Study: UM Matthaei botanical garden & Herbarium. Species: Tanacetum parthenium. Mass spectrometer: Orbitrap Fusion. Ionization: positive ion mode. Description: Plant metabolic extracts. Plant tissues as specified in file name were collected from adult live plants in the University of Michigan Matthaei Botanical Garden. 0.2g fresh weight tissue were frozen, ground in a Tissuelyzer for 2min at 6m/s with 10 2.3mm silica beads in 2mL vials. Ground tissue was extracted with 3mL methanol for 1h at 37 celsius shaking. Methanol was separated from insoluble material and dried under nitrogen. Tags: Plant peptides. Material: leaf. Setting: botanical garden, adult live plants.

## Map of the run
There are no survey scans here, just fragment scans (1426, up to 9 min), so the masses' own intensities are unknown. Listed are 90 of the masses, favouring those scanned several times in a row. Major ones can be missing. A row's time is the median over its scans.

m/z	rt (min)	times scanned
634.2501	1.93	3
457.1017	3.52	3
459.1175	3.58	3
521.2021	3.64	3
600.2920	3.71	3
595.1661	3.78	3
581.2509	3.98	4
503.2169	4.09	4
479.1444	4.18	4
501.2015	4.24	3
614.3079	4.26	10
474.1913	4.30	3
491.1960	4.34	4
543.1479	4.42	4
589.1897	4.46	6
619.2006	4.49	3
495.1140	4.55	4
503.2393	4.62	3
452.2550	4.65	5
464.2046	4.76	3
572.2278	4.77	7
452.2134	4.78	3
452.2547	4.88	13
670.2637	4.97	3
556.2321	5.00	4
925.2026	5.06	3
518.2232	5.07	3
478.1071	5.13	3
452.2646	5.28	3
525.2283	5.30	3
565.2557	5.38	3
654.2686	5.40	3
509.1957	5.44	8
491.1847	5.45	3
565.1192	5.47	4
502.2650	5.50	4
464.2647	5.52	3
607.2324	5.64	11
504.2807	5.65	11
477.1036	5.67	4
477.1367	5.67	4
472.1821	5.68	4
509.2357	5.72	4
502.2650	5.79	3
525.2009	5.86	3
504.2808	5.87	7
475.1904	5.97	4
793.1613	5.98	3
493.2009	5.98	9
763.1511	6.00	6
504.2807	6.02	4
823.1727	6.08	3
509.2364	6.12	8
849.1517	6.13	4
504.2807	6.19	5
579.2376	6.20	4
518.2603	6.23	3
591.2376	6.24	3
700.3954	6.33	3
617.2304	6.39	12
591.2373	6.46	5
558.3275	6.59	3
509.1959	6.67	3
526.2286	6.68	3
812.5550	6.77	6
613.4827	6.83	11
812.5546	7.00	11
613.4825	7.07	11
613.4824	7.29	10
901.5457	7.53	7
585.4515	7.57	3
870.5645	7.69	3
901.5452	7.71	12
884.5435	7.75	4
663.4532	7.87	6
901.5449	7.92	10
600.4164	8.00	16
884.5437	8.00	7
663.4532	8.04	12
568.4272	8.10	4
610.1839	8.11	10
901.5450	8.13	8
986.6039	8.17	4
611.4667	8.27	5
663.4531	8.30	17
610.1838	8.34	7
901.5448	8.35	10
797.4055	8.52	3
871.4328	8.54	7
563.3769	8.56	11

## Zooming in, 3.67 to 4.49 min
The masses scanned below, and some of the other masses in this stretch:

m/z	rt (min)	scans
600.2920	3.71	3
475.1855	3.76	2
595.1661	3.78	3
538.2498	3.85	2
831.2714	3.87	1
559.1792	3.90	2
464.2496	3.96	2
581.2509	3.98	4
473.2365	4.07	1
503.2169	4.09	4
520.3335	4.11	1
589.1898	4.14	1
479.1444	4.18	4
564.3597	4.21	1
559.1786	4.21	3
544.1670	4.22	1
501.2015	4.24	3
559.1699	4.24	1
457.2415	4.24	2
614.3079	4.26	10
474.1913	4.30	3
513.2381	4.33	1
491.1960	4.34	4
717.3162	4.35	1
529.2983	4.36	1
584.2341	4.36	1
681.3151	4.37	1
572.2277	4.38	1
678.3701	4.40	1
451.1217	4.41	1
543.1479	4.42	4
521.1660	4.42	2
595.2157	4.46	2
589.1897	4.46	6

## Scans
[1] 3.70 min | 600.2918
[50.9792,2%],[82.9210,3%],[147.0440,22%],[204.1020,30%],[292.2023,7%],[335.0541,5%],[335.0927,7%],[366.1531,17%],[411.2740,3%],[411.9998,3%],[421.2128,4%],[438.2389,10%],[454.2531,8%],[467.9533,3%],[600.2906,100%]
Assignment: Likely formula C31H41N3O9 ([M+H]+, ion C31H42N3O9+). Estimated probability 0.95.
Structure candidates for C31H41N3O9 [M+H]+, most likely first: O=C(C=Cc1ccc(O)cc1)NCCCCNCCCNC(=O)C=Cc1ccc(OC2OC(CO)C(O)C(O)C2O)cc1 (in silico): 0.07 | O=C(C=Cc1ccc(OC2OC(CO)C(O)C(O)C2O)cc1)NCCCCNCCCNC(=O)C=Cc1ccc(O)cc1 (in silico): 0.04 | something else: 0.89
Peaks: 147.0440 C9H7O2+ | 204.1020 C12H14NO2+ | 292.2023 C16H26N3O2+ | 335.0927 C20H15O5+ | 421.2128 C25H29N2O4+ loss of C6H13NO5 | 438.2389 C25H32N3O4+ loss of C6H10O5 | 454.2531 C22H36N3O7+ loss of C9H6O2 | 600.2906 C31H42N3O9+ precursor

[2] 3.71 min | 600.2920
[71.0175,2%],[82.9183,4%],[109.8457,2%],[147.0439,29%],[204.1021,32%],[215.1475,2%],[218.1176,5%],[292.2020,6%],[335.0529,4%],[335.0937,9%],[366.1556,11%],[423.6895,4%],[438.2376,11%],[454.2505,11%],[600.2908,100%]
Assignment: Likely formula C31H41N3O9 ([M+H]+, ion C31H42N3O9+). Estimated probability 0.96.
Structure candidates for C31H41N3O9 [M+H]+, most likely first: O=C(C=Cc1ccc(O)cc1)NCCCCNCCCNC(=O)C=Cc1ccc(OC2OC(CO)C(O)C(O)C2O)cc1 (in silico): 0.07 | O=C(C=Cc1ccc(OC2OC(CO)C(O)C(O)C2O)cc1)NCCCCNCCCNC(=O)C=Cc1ccc(O)cc1 (in silico): 0.04 | something else: 0.89
Peaks: 147.0439 C9H7O2+ | 204.1021 C12H14NO2+ | 218.1176 C13H16NO2+ | 292.2020 C16H26N3O2+ | 335.0529 C14H11N2O8+ | 366.1556 C18H24NO7+ | 438.2376 C25H32N3O4+ loss of C6H10O5 | 454.2505 C29H32N3O2+ | 600.2908 C31H42N3O9+ precursor

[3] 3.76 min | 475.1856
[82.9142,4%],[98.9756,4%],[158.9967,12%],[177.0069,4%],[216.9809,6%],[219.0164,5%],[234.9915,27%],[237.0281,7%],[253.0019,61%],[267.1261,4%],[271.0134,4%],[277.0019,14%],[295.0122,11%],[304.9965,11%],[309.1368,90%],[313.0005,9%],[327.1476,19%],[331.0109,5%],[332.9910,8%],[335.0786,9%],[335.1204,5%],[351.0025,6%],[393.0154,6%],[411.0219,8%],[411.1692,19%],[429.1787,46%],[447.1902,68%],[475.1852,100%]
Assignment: Losses from the precursor: CO to 447.1902, CH2O2 + H2O to 411.1692. No confident formula. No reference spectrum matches.

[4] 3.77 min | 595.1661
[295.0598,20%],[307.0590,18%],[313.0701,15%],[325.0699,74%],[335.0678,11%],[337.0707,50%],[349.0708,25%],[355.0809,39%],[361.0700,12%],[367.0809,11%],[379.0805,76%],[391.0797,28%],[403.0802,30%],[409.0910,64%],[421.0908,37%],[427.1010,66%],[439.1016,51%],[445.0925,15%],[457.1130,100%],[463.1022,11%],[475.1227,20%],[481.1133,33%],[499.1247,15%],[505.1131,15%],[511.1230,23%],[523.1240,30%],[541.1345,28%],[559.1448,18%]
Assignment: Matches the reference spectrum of Vicenin 2. Formula C27H30O15, ion [M+H]+, structure C1(O)C(CO)OC(c2c(O)c(C3OC(CO)C(O)C(O)C3O)c3oc(-c4ccc(O)cc4)cc(=O)c3c2O)C(O)C1O.
Peaks: 295.0598 C17H11O5+ | 307.0590 C18H11O5+ | 313.0701 C17H13O6+ | 325.0699 C18H13O6+ | 337.0707 C19H13O6+ | 355.0809 C19H15O7+ | 367.0809 C20H15O7+ | 427.1010 C22H19O9+ loss of C5H12O6 | 445.0925 C25H17O8+ | 457.1130 C23H21O10+ loss of C4H10O5 | 463.1022 C25H19O9+ | 481.1133 C25H21O10+ | 499.1247 C25H23O11+ | 505.1131 C27H21O10+ | 511.1230 C26H23O11+ | 523.1240 C27H23O11+ | 541.1345 C27H25O12+ loss of 3 H2O | 559.1448 C27H27O13+ loss of 2 H2O

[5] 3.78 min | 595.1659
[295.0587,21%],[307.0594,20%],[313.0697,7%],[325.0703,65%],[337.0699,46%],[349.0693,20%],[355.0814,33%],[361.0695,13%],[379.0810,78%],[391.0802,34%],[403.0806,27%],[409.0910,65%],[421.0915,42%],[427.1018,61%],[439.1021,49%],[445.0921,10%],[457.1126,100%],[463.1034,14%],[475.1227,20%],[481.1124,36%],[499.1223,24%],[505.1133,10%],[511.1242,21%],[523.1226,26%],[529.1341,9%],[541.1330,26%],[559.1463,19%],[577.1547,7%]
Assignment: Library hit: Vicenin 2; C27H30O15; [M+H]+; C1(c2c(O)c(C3OC(CO)C(O)C(O)C3O)c(O)c3c(=O)cc(-c4ccc(O)cc4)oc23)OC(CO)C(O)C(O)C1O. Stereochemistry is not determined.
Peaks: 307.0594 C18H11O5+ | 313.0697 C17H13O6+ | 325.0703 C18H13O6+ | 337.0699 C19H13O6+ | 355.0814 C19H15O7+ | 427.1018 C22H19O9+ loss of C5H12O6 | 445.0921 C25H17O8+ | 457.1126 C23H21O10+ loss of C4H10O5 | 463.1034 C25H19O9+ | 481.1124 C25H21O10+ | 499.1223 C25H23O11+ | 505.1133 C27H21O10+ | 511.1242 C26H23O11+ | 523.1226 C27H23O11+ | 541.1330 C27H25O12+ loss of 3 H2O | 559.1463 C27H27O13+ loss of 2 H2O

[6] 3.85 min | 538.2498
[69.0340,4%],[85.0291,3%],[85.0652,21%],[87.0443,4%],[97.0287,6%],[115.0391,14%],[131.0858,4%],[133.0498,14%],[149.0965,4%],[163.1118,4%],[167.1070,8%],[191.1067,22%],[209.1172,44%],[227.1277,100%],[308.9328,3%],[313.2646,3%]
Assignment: Likely formula C23H36O13 ([M+NH4]+, ion C23H40NO13+). Estimated probability 0.99.
Structure candidates for C23H36O13 [M+NH4]+, most likely first: O=C(O)CC1CCC(=O)C1CC=CCCOC1OC(COC2OCC(O)(CO)C2O)C(O)C(O)C1O (in silico): 0.19 | something else: 0.81
Peaks: 85.0652 C5H9O+ | 87.0443 C4H7O2+ | 97.0287 C5H5O2+ | 115.0391 C5H7O3+ | 131.0858 C10H11+ | 133.0498 C5H9O4+ | 149.0965 C10H13O+ | 167.1070 C10H15O2+ | 191.1067 C12H15O2+ | 209.1172 C12H17O3+ | 227.1277 C12H19O4+

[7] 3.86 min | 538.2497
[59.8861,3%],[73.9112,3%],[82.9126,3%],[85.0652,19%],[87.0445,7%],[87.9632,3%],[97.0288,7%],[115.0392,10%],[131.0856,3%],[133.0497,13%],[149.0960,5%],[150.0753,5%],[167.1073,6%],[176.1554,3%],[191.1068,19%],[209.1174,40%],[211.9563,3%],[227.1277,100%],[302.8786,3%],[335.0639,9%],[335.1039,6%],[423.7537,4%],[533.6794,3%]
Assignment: Likely formula C23H36O13 ([M+NH4]+, ion C23H40NO13+). Estimated probability 0.96. Class: Fatty Acyls.
Structure candidates for C23H36O13 [M+NH4]+, most likely first: O=C(O)CC1CCC(=O)C1CC=CCCOC1OC(COC2OCC(O)(CO)C2O)C(O)C(O)C1O (in silico): 0.19 | something else: 0.81
Peaks: 85.0652 C5H9O+ | 87.0445 C4H7O2+ | 97.0288 C5H5O2+ | 115.0392 C5H7O3+ | 133.0497 C5H9O4+ | 149.0960 C10H13O+ | 150.0753 C5H12NO4+ | 167.1073 C10H15O2+ | 191.1068 C12H15O2+ | 209.1174 C12H17O3+ | 227.1277 C12H19O4+

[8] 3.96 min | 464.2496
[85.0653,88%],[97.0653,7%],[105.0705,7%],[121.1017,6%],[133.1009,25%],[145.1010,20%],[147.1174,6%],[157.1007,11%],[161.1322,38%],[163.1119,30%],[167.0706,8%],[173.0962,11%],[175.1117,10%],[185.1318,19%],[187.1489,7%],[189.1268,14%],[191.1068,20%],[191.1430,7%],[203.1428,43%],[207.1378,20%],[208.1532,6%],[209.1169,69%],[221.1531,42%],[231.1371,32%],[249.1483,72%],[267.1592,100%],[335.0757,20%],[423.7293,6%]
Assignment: Likely formula C21H34O10 ([M+NH4]+, ion C21H38NO10+). Estimated probability 0.99.
Peaks: 85.0653 C5H9O+ | 97.0653 C6H9O+ | 105.0705 C8H9+ | 121.1017 C9H13+ | 133.1009 C10H13+ | 145.1010 C11H13+ | 147.1174 C11H15+ | 157.1007 C12H13+ | 161.1322 C12H17+ | 163.1119 C11H15O+ | 167.0706 C9H11O3+ | 173.0962 C12H13O+ | 175.1117 C12H15O+ | 185.1318 C14H17+ | 187.1489 C14H19+ | 189.1268 C13H17O+ | 191.1068 C12H15O2+ | 191.1430 C13H19O+ | 203.1428 C14H19O+ | 207.1378 C13H19O2+ | 209.1169 C12H17O3+ | 221.1531 C14H21O2+ | 231.1371 C15H19O2+ | 249.1483 C15H21O3+ | 267.1592 C15H23O4+ loss of C6H15NO6

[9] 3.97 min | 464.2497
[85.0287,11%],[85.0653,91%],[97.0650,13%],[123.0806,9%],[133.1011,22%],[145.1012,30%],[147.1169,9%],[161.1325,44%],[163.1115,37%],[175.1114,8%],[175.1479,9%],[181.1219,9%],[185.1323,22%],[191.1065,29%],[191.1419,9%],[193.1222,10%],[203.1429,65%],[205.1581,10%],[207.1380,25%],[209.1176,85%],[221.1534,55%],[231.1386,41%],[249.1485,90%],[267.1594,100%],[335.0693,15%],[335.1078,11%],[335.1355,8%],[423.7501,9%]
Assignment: Likely formula C21H34O10 ([M+NH4]+, ion C21H38NO10+). Estimated probability 0.99.
Peaks: 85.0287 C4H5O2+ | 85.0653 C5H9O+ | 97.0650 C6H9O+ | 123.0806 C8H11O+ | 133.1011 C10H13+ | 145.1012 C11H13+ | 147.1169 C11H15+ | 161.1325 C12H17+ | 163.1115 C11H15O+ | 175.1114 C12H15O+ | 175.1479 C13H19+ | 181.1219 C11H17O2+ | 185.1323 C14H17+ | 191.1065 C12H15O2+ | 193.1222 C12H17O2+ | 203.1429 C14H19O+ | 205.1581 C14H21O+ | 207.1380 C13H19O2+ | 209.1176 C12H17O3+ | 221.1534 C14H21O2+ | 231.1386 C15H19O2+ | 249.1485 C15H21O3+ | 267.1594 C15H23O4+ loss of C6H15NO6 | 335.1355 C14H23O9+ loss of C7H15NO

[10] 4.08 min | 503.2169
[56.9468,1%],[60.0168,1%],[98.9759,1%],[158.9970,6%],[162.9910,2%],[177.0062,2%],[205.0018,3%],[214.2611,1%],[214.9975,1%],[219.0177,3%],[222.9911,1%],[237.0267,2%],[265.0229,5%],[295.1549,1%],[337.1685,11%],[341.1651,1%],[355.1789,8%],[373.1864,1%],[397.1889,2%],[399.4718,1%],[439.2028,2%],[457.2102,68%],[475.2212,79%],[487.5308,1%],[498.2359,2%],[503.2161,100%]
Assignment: Losses from the precursor: CO to 475.2212, CH2O2 to 457.2102. Tentative formulas, best first: C21H35N4O8S+, score 0.10. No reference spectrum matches.

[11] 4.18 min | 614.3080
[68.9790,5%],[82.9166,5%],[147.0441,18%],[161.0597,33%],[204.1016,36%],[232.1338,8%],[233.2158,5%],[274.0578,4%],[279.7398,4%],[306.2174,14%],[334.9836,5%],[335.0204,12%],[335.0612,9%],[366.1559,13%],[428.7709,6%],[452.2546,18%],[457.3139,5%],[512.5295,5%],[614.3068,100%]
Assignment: Likely formula C32H43N3O9 ([M+H]+, ion C32H44N3O9+). Estimated probability 0.93.
Structure candidates for C32H43N3O9 [M+H]+, most likely first: COc1ccc(C=CC(=O)NCCCCNCCCNC(=O)C=Cc2ccc(OC3OC(CO)C(O)C(O)C3O)cc2)cc1 (in silico): 0.21 | something else: 0.79
Peaks: 147.0441 C9H7O2+ | 161.0597 C10H9O2+ | 204.1016 C12H14NO2+ | 232.1338 C14H18NO2+ | 274.0578 C13H10N2O5+• | 306.2174 C17H28N3O2+ | 366.1559 C18H24NO7+ | 452.2546 C26H34N3O4+ loss of C6H10O5 | 614.3068 C32H44N3O9+ precursor

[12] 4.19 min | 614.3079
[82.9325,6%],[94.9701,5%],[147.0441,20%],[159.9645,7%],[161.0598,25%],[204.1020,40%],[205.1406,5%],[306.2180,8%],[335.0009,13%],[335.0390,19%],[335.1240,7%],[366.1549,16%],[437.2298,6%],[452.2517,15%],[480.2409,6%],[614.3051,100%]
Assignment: Likely formula C32H43N3O9 ([M+H]+, ion C32H44N3O9+). Estimated probability 0.92. Class: Organooxygen compounds.
Structure candidates for C32H43N3O9 [M+H]+, most likely first: COc1ccc(C=CC(=O)NCCCCNCCCNC(=O)C=Cc2ccc(OC3OC(CO)C(O)C(O)C3O)cc2)cc1 (in silico): 0.21 | something else: 0.79
Peaks: 147.0441 C9H7O2+ | 159.9645 C4O7+• | 161.0598 C10H9O2+ | 204.1020 C12H14NO2+ | 306.2180 C17H28N3O2+ | 335.0390 C15H11O9+ | 335.1240 C16H19N2O6+ | 366.1549 C18H24NO7+ | 437.2298 C22H33N2O7+ loss of C10H11NO2 | 452.2517 C23H36N2O7+• | 614.3051 C32H44N3O9+ precursor

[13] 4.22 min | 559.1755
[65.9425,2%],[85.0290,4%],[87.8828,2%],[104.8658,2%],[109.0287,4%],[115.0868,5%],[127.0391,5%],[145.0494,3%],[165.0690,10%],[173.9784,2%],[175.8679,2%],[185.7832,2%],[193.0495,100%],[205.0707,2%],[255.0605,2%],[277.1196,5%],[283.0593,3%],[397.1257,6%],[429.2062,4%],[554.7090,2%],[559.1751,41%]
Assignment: Ion formula probably C26H32NaO12+. This scan alone may not settle the call. Estimated probability 0.71.
Peaks: 85.0290 C4H5O2+ | 109.0287 C6H5O2+ | 127.0391 C6H7O3+ | 193.0495 C10H9O4+ | 277.1196 C17H18NaO2+ | 397.1257 C20H22NaO7+ loss of C6H10O5 | 559.1751 C26H32NaO12+ precursor

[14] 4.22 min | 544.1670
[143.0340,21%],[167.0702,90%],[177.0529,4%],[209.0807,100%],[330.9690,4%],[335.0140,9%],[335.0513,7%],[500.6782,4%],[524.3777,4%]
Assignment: Likely formula C23H26O14 ([M+NH4]+, ion C23H30NO14+). This scan alone may not settle the call. Estimated probability 0.86.
Structure candidates for C23H26O14 [M+NH4]+, most likely first: COc1cc(C(=O)OCC2OC(Oc3c(O)cc(C(=O)O)cc3OC)C(O)C(O)C2O)cc(OC)c1O (in silico): 0.08 | COc1cc(C(=O)OCC2OC(Oc3ccc(C(=O)O)c(O)c3OC)C(O)C(O)C2O)cc(OC)c1O (in silico): 0.03 | COc1cc(C(=O)OCC2OC(Oc3cc(C(=O)O)cc(OC)c3O)C(O)C(O)C2O)cc(OC)c1O (in silico): 0.03 | something else: 0.86
Peaks: 143.0340 C6H7O4+ | 167.0702 C9H11O3+ | 209.0807 C11H13O4+

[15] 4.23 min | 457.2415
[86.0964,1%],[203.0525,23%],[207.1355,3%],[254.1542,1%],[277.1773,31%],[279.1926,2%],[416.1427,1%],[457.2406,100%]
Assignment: Likely formula C21H38O9 ([M+Na]+, ion C21H38NaO9+). Estimated probability 0.99.
Peaks: 203.0525 C6H12NaO6+ | 207.1355 C11H20NaO2+ | 277.1773 C15H26NaO3+ loss of C6H12O6 | 279.1926 C15H28NaO3+ loss of C6H10O6 | 457.2406 C21H38NaO9+ precursor

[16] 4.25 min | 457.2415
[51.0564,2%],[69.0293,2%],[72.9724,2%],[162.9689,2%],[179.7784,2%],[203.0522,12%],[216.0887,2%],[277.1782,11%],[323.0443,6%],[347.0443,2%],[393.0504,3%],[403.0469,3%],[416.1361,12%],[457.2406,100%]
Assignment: Composition C21H38NaO9+; not identified further. This scan alone may not settle the call.

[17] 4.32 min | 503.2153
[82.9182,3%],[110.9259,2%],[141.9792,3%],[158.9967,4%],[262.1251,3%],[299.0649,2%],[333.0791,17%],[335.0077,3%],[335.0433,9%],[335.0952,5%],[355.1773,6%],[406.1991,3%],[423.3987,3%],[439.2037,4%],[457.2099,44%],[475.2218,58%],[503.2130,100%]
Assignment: Composition C27H32N2NaO6+; not identified further. Another ion of the same compound would help confirm this. Estimated probability 0.98.
Peaks: 262.1251 C9H21NNaO6+ | 299.0649 C13H12N2NaO5+ | 355.1773 C22H24N2NaO+ loss of C5H8O5 | 406.1991 C23H29NNaO4+ loss of C4H3NO2 | 457.2099 C26H30N2NaO4+ loss of CH2O2 | 475.2218 C26H32N2NaO5+ loss of CO | 503.2130 C27H32N2NaO6+ precursor

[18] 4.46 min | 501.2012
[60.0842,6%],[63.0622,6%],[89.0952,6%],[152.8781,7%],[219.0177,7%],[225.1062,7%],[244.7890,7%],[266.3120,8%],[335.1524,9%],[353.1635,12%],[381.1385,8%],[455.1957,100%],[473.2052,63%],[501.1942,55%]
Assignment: Losses from the precursor: CO to 473.2052, CH2O2 to 455.1957. Tentative formulas, best first: C21H33N4O8S+, score 0.14. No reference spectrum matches.

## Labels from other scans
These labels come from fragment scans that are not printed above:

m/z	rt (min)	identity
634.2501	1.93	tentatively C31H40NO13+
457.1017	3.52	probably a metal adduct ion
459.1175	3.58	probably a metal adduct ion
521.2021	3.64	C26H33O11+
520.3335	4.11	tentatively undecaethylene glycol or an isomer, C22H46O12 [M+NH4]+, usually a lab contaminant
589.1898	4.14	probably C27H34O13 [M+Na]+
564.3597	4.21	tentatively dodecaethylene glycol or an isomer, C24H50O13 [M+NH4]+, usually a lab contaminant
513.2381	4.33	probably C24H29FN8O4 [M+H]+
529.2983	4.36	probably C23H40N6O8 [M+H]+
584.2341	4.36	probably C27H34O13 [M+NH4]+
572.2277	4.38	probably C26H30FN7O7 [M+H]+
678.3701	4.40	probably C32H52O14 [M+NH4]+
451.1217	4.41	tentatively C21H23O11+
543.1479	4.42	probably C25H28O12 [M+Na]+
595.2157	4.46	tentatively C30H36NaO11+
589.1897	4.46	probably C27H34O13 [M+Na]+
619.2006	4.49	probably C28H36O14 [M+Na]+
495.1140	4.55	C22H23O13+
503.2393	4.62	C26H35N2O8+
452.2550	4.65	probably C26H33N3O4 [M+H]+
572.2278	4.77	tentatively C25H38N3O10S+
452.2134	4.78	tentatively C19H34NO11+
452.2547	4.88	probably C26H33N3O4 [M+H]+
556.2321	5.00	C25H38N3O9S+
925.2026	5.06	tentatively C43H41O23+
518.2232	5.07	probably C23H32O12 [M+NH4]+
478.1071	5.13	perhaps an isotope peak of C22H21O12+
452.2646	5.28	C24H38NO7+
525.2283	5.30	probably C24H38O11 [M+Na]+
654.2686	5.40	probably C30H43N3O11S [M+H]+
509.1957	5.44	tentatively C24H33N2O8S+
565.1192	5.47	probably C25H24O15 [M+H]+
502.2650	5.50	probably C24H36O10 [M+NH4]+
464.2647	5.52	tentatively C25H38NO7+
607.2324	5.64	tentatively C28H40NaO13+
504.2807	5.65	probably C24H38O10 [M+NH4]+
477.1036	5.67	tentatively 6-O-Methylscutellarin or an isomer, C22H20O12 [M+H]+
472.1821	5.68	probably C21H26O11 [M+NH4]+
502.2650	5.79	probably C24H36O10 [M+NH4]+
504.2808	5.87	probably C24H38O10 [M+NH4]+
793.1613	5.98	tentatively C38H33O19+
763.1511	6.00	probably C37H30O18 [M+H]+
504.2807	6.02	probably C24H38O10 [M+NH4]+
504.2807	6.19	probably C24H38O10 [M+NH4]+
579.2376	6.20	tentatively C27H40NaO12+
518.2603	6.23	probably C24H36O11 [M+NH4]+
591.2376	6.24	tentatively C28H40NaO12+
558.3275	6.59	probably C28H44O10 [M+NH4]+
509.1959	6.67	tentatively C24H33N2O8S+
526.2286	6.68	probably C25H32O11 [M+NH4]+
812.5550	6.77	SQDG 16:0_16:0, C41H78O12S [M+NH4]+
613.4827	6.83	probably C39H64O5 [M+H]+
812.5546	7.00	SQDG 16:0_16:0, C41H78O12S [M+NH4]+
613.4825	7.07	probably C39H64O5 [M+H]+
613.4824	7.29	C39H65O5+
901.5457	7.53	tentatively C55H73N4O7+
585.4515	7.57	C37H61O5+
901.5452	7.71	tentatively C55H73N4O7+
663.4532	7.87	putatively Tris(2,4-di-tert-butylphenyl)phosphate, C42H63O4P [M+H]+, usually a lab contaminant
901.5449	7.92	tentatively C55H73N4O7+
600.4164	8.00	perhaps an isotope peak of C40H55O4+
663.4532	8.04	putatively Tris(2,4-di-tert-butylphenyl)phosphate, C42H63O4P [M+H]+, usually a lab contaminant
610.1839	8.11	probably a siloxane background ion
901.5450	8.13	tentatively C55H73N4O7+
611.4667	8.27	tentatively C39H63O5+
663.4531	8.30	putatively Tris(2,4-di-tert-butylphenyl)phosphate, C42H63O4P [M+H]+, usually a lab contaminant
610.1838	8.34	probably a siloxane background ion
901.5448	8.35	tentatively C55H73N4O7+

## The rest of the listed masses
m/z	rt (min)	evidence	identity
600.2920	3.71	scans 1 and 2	probably C31H41N3O9 [M+H]+
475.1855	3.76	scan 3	unknown
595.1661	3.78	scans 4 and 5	putatively Vicenin 2, C27H30O15 [M+H]+
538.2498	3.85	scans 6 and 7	probably C23H36O13 [M+NH4]+
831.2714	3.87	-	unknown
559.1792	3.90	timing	probably [M+K]+ of the molecule that gives 538.2498 (C23H36O13)
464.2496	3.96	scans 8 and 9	probably C21H34O10 [M+NH4]+
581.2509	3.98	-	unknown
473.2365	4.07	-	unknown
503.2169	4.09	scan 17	probably C27H32N2NaO6+
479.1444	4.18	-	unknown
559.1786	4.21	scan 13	tentatively C26H32NaO12+
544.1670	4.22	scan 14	probably C23H26O14 [M+NH4]+
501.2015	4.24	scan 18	unknown
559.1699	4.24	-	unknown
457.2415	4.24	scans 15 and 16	probably C21H38O9 [M+Na]+
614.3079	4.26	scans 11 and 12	probably C32H43N3O9 [M+H]+
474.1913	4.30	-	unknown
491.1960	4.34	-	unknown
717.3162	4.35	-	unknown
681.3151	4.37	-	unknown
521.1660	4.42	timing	probably [M+H]+ of the molecule that gives 543.1479 (C25H28O12)
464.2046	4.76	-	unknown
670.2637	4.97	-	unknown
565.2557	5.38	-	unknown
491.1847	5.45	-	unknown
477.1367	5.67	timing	probably [M+Na]+ of the molecule that gives 472.1821 (C21H26O11)
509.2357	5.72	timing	probably [M+Na]+ of the molecule that gives 504.2807 (C24H38O10)
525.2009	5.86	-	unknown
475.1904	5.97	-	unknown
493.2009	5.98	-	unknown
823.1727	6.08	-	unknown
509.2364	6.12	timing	probably [M+Na]+ of the molecule that gives 504.2807 (C24H38O10)
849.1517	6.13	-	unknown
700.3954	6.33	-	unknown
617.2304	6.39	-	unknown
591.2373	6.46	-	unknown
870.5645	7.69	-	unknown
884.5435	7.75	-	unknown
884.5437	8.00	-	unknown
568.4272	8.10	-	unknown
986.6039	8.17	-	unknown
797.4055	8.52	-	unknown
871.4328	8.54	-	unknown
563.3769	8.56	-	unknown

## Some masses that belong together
- At 3.85 min, 2 masses probably come from one molecule, C23H36O13: 538.2498 [M+NH4]+ and 559.1792 [M+K]+.
- At 4.42 min, 2 masses probably come from one molecule, C25H28O12: 543.1479 [M+Na]+ and 521.1660 [M+H]+.
- At 5.65 min, 2 masses probably come from one molecule, C24H38O10: 504.2807 [M+NH4]+ and 509.2357 [M+Na]+.
- At 5.68 min, 2 masses probably come from one molecule, C21H26O11: 472.1821 [M+NH4]+ and 477.1367 [M+Na]+.
- At 6.19 min, 2 masses probably come from one molecule, C24H38O10: 504.2807 [M+NH4]+ and 509.2364 [M+Na]+.